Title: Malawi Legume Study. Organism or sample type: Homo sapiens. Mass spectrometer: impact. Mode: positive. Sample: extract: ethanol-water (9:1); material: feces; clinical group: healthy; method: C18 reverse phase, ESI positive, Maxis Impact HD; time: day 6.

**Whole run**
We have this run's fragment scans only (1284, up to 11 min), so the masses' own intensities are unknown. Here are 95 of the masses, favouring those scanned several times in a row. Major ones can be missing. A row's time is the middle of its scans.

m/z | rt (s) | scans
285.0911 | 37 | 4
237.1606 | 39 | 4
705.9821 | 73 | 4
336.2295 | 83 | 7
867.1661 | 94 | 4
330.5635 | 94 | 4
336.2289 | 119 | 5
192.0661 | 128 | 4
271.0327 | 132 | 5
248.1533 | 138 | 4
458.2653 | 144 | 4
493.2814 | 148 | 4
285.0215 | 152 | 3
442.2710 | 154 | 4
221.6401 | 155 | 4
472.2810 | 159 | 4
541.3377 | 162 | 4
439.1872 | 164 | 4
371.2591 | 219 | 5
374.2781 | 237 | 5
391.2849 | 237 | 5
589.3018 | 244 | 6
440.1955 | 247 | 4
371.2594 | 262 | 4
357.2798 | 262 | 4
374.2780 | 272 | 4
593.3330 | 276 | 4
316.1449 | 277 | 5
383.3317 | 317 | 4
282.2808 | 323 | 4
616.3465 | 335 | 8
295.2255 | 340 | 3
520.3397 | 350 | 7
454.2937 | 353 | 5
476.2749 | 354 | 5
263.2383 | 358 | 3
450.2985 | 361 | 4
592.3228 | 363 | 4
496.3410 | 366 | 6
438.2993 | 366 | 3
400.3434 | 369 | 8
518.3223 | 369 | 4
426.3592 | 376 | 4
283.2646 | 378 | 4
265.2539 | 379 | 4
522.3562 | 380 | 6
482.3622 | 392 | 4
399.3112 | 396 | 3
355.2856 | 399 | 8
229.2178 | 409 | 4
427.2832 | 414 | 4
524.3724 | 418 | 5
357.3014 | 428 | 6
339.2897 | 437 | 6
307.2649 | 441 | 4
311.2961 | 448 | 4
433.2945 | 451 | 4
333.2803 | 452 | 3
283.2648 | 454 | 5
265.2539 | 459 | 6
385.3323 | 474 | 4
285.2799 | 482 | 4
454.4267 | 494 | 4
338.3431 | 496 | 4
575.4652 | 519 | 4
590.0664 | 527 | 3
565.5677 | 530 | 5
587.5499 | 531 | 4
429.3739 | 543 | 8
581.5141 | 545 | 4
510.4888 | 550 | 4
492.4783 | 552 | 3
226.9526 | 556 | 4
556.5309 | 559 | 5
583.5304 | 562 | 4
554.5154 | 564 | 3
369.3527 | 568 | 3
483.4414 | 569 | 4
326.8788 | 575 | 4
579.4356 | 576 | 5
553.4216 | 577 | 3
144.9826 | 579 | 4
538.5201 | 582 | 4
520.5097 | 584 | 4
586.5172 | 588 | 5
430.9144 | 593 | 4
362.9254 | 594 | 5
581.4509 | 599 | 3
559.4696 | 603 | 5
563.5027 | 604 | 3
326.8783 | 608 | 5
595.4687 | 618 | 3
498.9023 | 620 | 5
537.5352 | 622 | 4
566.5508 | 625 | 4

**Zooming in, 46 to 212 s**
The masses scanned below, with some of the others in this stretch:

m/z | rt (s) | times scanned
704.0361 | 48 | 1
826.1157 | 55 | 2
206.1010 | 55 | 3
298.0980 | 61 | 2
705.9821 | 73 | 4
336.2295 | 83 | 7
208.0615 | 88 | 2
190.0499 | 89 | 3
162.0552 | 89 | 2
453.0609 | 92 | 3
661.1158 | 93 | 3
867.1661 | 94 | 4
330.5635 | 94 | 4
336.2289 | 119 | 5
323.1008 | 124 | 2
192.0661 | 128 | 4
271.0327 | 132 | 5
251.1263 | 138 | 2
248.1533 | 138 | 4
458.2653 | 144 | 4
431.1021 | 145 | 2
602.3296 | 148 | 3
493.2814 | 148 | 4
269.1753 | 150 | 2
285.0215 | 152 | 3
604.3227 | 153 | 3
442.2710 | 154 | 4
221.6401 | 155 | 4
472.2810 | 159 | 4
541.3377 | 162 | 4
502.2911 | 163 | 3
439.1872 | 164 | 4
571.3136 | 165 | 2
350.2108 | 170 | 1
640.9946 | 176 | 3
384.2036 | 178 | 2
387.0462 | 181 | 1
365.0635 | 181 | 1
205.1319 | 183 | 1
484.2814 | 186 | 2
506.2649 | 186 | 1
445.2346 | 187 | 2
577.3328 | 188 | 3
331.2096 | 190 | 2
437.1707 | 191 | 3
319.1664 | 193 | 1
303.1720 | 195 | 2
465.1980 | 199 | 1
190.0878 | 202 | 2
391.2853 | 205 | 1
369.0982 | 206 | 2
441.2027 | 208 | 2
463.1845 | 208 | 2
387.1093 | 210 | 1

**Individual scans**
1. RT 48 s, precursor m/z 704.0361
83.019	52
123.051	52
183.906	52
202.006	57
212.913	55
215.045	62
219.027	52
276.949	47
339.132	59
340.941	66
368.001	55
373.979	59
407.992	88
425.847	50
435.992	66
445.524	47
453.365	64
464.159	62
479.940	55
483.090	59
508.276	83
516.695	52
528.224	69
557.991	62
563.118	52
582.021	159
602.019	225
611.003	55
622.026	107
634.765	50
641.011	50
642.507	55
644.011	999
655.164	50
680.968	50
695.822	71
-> Ion C18H21F3N3O21S+; neutral C18H20F3N3O21S, RDBE 9; structure open.
Peaks: 644.011: C16H17F3N3O19S+

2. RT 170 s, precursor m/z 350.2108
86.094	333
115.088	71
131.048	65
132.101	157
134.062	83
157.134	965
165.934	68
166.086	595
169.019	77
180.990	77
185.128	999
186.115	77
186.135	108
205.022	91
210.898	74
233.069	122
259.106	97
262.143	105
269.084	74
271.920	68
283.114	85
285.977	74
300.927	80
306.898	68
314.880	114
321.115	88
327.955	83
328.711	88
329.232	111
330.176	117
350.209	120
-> [M+H]+ of C18H27N3O4; a weak lead is Ala-Leu-Phe, CC(C)CC(NC(=O)C(C)N)C(=O)NC(Cc1ccccc1)C(=O)O or something close to it. A better scan would help confirm this. Estimated probability 0.51.
Peaks: 115.088: C5H11N2O+; 132.101: C6H14NO2+; 157.134: C8H17N2O+; 166.086: C9H12NO2+; 185.128: C9H17N2O2+; 233.069: C12H11NO4+•; 262.143: C15H20NO3+; 350.209: C18H28N3O4+ precursor
Ranked candidates for C18H27N3O4 [M+H]+: Ala-Leu-Phe, CC(C)CC(NC(=O)C(C)N)C(=O)NC(Cc1ccccc1)C(=O)O, p=0.33; Ala-Ile-Phe, CCC(C)C(NC(=O)C(C)N)C(=O)NC(Cc1ccccc1)C(=O)O, p=0.03; Ala-Phe-Leu, CC(C)CC(NC(=O)C(Cc1ccccc1)NC(=O)C(C)N)C(=O)O, p=0.03; none of these, p=0.61

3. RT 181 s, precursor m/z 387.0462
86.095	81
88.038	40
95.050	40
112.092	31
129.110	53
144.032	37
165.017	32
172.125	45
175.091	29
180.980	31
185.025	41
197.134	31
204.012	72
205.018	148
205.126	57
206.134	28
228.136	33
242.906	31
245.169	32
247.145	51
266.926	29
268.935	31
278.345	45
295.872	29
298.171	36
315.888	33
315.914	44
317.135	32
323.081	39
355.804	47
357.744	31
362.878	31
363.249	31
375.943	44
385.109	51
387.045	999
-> Ion formula probably C16H16N2NaO4S2+. This ion alone may not settle the call.

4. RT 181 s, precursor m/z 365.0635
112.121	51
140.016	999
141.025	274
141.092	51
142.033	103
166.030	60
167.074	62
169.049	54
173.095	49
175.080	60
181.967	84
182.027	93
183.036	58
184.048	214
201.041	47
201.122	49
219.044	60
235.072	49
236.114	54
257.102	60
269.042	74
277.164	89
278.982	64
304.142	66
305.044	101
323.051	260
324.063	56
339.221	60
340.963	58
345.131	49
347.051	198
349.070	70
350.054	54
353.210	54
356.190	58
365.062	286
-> Likely CC(=O)Nc1ccc(O)c(SSc2cc(NC(C)=O)ccc2O)c1 (C16H16N2O4S2, [M+H]+). Estimated probability 0.70.
Peaks: 140.016: C6H6NOS+; 141.025: C6H7NOS+•; 142.033: C6H8NOS+; 169.049: C8H9O4+; 182.027: C8H8NO2S+; 184.048: C7H8N2O4+•; 201.041: C9H13OS2+; 235.072: C11H11N2O4+; 269.042: C11H13N2O2S2+; 323.051: C14H15N2O3S2+; 347.051: C16H15N2O3S2+; 365.062: C16H17N2O4S2+ precursor
Ranked candidates for C16H16N2O4S2 [M+H]+: CC(=O)Nc1ccc(O)c(SSc2cc(NC(C)=O)ccc2O)c1, p=0.70; none of these, p=0.30

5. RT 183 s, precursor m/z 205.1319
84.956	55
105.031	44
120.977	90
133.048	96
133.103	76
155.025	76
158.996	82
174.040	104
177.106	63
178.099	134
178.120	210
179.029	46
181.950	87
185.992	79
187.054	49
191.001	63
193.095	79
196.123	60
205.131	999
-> Composition C10H18N2NaO+; not identified further. A better scan would help confirm this.

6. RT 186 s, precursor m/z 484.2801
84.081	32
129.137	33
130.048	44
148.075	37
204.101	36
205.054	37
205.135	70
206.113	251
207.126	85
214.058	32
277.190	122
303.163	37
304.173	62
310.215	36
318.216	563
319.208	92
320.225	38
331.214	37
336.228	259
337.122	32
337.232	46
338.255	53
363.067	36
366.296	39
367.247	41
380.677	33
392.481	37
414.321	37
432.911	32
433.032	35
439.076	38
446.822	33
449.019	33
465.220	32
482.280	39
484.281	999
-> Ion formula probably C27H38N3O5+. A better scan would help confirm this. Estimated probability 0.73.
Peaks: 84.081: C5H10N+; 204.101: C12H14NO2+; 206.113: C7H16N3O4+; 207.126: C12H17NO2+•; 277.190: C16H25N2O2+; 319.208: C23H27O+; 336.228: C18H30N3O3+; 367.247: C21H35O5+; 484.281: C27H38N3O5+ precursor
Ranked candidates for C27H37N3O5 [M+H]+: CC(=O)NCCCCN(CCCNC(=O)CCc1ccc(O)cc1)C(=O)CCc1ccc(O)cc1, p=0.30; none of these, p=0.70

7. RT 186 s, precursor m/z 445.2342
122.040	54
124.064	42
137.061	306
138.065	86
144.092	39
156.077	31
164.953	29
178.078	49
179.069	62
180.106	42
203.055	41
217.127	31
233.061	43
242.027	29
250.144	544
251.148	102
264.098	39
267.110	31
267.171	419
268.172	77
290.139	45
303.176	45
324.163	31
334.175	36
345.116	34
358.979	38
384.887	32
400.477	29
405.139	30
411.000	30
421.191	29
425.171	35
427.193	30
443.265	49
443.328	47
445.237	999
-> Likely formula C24H32N2O6 ([M+H]+, ion C24H33N2O6+). Estimated probability 0.80.
Peaks: 137.061: C8H9O2+; 203.055: C8H11O6+; 233.061: C16H9O2+; 250.144: C14H20NO3+; 267.171: C14H23N2O3+; 290.139: C16H20NO4+; 303.176: C22H23O+; 445.237: C24H33N2O6+ precursor
Ranked candidates for C24H32N2O6 [M+H]+: JBIR-94, COc1cc(CCC(=O)NCCCCNC(=O)CCc2ccc(O)c(OC)c2)ccc1O, p=0.39; none of these, p=0.61

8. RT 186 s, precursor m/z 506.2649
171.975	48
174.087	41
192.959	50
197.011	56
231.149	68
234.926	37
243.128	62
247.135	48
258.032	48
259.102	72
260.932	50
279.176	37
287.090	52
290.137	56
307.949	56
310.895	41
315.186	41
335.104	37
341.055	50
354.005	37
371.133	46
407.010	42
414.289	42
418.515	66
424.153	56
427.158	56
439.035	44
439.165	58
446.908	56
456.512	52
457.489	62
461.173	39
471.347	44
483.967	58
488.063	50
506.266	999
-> Ion formula probably C27H37N3NaO5+. This ion alone may not settle the call.

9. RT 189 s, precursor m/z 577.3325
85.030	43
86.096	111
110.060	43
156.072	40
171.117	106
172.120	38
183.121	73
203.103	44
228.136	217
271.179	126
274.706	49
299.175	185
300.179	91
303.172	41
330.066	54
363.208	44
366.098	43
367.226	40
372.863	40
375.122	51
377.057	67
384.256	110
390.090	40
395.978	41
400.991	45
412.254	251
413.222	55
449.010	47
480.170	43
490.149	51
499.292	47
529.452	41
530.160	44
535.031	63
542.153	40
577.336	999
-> Ion formula probably C28H45N6O7+. A better scan would help confirm this. Estimated probability 0.56.
Peaks: 86.096: C5H12N+; 110.060: C6H8NO+; 171.117: C13H15+; 228.136: C10H18N3O3+; 299.175: C18H23N2O2+; 303.172: C17H23N2O3+; 412.254: C19H34N5O5+; 499.292: C27H39N4O5+; 577.336: C28H45N6O7+ precursor
Ranked candidates for C28H44N6O7 [M+H]+: CCC(C)C(NC(=O)C(N)CCC(N)=O)C(=O)NCC(=O)NC(CC(C)C)C(=O)NC(Cc1ccccc1)C(=O)O, p=0.05; CCC(C)C(N)C(=O)NC(C)C(=O)NC(CC(N)=O)C(=O)NC(CC(C)C)C(=O)NC(Cc1ccccc1)C(=O)O (in silico), p=0.03; CCC(C)C(NC(=O)C(C)NC(=O)C(CC(C)C)NC(=O)C(N)CC(N)=O)C(=O)NC(Cc1ccccc1)C(=O)O (in silico), p=0.03; none of these, p=0.89

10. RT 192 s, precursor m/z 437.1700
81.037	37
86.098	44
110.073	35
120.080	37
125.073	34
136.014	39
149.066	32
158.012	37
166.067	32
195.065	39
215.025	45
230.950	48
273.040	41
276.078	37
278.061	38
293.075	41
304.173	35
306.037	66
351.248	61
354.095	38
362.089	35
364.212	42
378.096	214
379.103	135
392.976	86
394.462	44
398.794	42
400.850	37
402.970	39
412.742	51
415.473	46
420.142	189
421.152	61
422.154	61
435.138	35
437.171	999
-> Ion formula probably C24H25N2O6+. A better scan would help confirm this.

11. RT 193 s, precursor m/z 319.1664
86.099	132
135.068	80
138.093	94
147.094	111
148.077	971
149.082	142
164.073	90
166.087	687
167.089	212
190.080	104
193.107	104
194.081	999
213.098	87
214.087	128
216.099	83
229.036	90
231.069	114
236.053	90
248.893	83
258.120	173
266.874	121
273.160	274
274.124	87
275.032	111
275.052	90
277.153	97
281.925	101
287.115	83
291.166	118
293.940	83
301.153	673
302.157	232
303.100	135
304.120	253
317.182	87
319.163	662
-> Precursor loses CH2O2 to 273.160. Ranked ion formulas (unconfirmed): C17H23N2O4+, score 0.77. The first would be C17H22N2O4 as [M+H]+. Under C17H23N2O4+: assigned ions: 277.153 C15H21N2O3+, 273.160 C16H21N2O2+, 214.087 C13H12NO2+, 194.081 C10H12NO3+, 166.087 C9H12NO2+, 148.077 C9H10NO+. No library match.

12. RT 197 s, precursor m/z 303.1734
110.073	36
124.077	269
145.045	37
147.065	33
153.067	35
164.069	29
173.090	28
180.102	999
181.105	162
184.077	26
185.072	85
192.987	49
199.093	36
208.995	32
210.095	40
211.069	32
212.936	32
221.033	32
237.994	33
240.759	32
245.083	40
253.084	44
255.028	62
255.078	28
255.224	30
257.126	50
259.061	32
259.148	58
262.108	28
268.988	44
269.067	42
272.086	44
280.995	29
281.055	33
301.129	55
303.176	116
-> Likely formula C17H22N2O3 ([M+H]+, ion C17H23N2O3+). A better scan would help confirm this. Estimated probability 0.83.
Peaks: 124.077: C7H10NO+; 180.102: C10H14NO2+; 185.072: C11H9N2O+

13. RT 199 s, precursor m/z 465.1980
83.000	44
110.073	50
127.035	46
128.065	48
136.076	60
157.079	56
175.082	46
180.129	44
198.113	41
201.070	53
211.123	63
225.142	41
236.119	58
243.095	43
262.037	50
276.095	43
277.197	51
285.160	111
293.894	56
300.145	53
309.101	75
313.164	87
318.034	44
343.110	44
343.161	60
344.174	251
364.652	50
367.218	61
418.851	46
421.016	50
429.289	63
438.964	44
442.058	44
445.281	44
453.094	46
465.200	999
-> Precursor loses H3PO4 to 367.218. By mass alone: 136.076 C8H10NO+. No formula scored well. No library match.

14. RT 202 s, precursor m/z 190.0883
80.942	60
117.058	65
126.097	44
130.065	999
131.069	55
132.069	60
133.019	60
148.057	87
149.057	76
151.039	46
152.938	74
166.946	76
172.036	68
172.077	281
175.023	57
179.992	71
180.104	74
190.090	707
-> Precursor loses H2O to 172.077. By mass alone: 130.065 C9H8N+. No formula scored well. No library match.

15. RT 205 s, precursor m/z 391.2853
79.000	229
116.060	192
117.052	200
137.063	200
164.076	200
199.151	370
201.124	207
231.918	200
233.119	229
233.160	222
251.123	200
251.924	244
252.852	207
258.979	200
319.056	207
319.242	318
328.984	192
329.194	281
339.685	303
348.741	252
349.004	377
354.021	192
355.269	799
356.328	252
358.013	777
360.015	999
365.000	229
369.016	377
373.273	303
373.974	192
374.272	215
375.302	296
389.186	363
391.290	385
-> Ion formula probably C24H39O4+. Much of the strong signal is not assigned to this ion.

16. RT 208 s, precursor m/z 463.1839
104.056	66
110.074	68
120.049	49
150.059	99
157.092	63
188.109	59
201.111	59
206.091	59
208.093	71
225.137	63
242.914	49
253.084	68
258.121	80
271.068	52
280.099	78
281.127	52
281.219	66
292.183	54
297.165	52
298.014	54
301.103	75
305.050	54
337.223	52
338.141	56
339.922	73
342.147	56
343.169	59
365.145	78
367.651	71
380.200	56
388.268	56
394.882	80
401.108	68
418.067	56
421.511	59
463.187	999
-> Ion formula probably C24H28N2NaO6+. A better scan would help confirm this.

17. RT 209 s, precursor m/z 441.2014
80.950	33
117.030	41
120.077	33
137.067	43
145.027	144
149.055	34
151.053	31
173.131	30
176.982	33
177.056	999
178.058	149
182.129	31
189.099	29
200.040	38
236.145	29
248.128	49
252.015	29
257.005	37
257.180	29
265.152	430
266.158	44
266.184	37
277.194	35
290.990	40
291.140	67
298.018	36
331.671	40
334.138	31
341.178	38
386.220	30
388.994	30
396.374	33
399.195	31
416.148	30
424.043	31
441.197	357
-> Level 3: C24H28N2O6 | [M+H]+ | Diferuloyl putrescine or isomer | COc1cc(C=CC(=O)NCCCCNC(=O)C=Cc2ccc(O)c(OC)c2)ccc1O.
Peaks: 117.030: C3H5N2O3+; 177.056: C10H9O3+; 248.128: C14H18NO3+; 291.140: C20H19O2+

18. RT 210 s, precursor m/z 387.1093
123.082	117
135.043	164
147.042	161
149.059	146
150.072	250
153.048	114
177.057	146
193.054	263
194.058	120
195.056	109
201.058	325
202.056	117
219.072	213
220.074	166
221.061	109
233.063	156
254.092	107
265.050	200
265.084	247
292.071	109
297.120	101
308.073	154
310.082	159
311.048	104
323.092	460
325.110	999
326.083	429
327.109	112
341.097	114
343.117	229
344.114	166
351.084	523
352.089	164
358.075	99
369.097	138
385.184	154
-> Composition C20H19O8+; not identified further. A better scan would help confirm this.

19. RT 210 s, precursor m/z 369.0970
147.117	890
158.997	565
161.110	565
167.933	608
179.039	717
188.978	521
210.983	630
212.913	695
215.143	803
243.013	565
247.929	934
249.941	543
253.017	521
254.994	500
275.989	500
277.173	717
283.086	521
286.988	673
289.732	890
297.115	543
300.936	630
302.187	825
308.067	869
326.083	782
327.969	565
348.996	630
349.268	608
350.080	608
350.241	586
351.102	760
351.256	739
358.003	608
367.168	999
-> Ion formula probably C20H17O7+. A better scan would help confirm this. Much of the strong signal is not assigned to this ion.

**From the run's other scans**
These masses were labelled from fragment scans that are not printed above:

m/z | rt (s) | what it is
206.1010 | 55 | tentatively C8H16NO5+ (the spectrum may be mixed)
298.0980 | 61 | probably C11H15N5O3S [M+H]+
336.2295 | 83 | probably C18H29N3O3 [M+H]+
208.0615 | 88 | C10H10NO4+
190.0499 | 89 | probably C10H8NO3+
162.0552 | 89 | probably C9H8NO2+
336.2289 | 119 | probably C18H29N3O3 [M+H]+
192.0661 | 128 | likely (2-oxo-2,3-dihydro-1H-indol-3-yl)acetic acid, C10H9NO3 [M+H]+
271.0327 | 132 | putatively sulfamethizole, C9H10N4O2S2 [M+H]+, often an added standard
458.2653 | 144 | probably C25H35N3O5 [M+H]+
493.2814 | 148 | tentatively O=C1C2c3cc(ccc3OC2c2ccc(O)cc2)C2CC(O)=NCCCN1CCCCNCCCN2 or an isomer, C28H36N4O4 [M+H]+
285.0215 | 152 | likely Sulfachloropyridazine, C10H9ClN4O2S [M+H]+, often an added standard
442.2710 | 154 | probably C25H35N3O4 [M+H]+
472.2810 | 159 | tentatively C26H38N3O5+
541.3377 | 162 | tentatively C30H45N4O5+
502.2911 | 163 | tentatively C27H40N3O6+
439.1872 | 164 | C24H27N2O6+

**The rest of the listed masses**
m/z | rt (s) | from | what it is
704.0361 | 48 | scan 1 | C18H21F3N3O21S+
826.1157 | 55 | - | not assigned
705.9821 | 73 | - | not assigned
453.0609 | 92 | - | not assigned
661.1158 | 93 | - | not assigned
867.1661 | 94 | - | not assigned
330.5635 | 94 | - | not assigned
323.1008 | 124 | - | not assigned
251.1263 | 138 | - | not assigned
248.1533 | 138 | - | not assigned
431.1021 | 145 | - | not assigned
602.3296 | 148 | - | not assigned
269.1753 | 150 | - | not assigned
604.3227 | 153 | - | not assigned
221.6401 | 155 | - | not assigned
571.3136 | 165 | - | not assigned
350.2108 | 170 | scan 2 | tentatively Ala-Leu-Phe or an isomer, C18H27N3O4 [M+H]+
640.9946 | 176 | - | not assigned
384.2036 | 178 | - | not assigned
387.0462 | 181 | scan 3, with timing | probably [M+Na]+ of the molecule that gives 365.0635 (likely CC(=O)Nc1ccc(O)c(SSc2cc(NC(C)=O)ccc2O)c1)
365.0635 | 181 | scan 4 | likely CC(=O)Nc1ccc(O)c(SSc2cc(NC(C)=O)ccc2O)c1, C16H16N2O4S2 [M+H]+
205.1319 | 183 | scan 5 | probably C10H18N2NaO+
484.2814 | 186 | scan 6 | tentatively C27H38N3O5+
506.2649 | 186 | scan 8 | tentatively C27H37N3NaO5+
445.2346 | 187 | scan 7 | probably C24H32N2O6 [M+H]+
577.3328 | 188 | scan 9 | tentatively C28H45N6O7+
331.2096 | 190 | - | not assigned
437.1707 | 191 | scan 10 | tentatively C24H25N2O6+
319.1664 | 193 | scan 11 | not assigned
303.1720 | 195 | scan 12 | probably C17H22N2O3 [M+H]+
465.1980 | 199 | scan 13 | not assigned
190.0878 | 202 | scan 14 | not assigned
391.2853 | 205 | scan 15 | tentatively C24H39O4+ (the spectrum may be mixed)
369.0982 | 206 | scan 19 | tentatively C20H17O7+ (the spectrum may be mixed)
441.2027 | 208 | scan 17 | tentatively Diferuloyl putrescine or an isomer, C24H28N2O6 [M+H]+
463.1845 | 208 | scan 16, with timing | probably [M+Na]+ of the molecule that gives 441.2027 (tentatively Diferuloyl putrescine or an isomer)
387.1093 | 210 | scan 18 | probably C20H19O8+

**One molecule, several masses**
- At 181 s, 2 masses probably come from one molecule, likely CC(=O)Nc1ccc(O)c(SSc2cc(NC(C)=O)ccc2O)c1 (C16H16N2O4S2): 365.0635 [M+H]+ and 387.0462 [M+Na]+.
- At 208 s, 2 masses probably come from one molecule, tentatively Diferuloyl putrescine or an isomer (C24H28N2O6): 441.2027 [M+H]+ and 463.1845 [M+Na]+.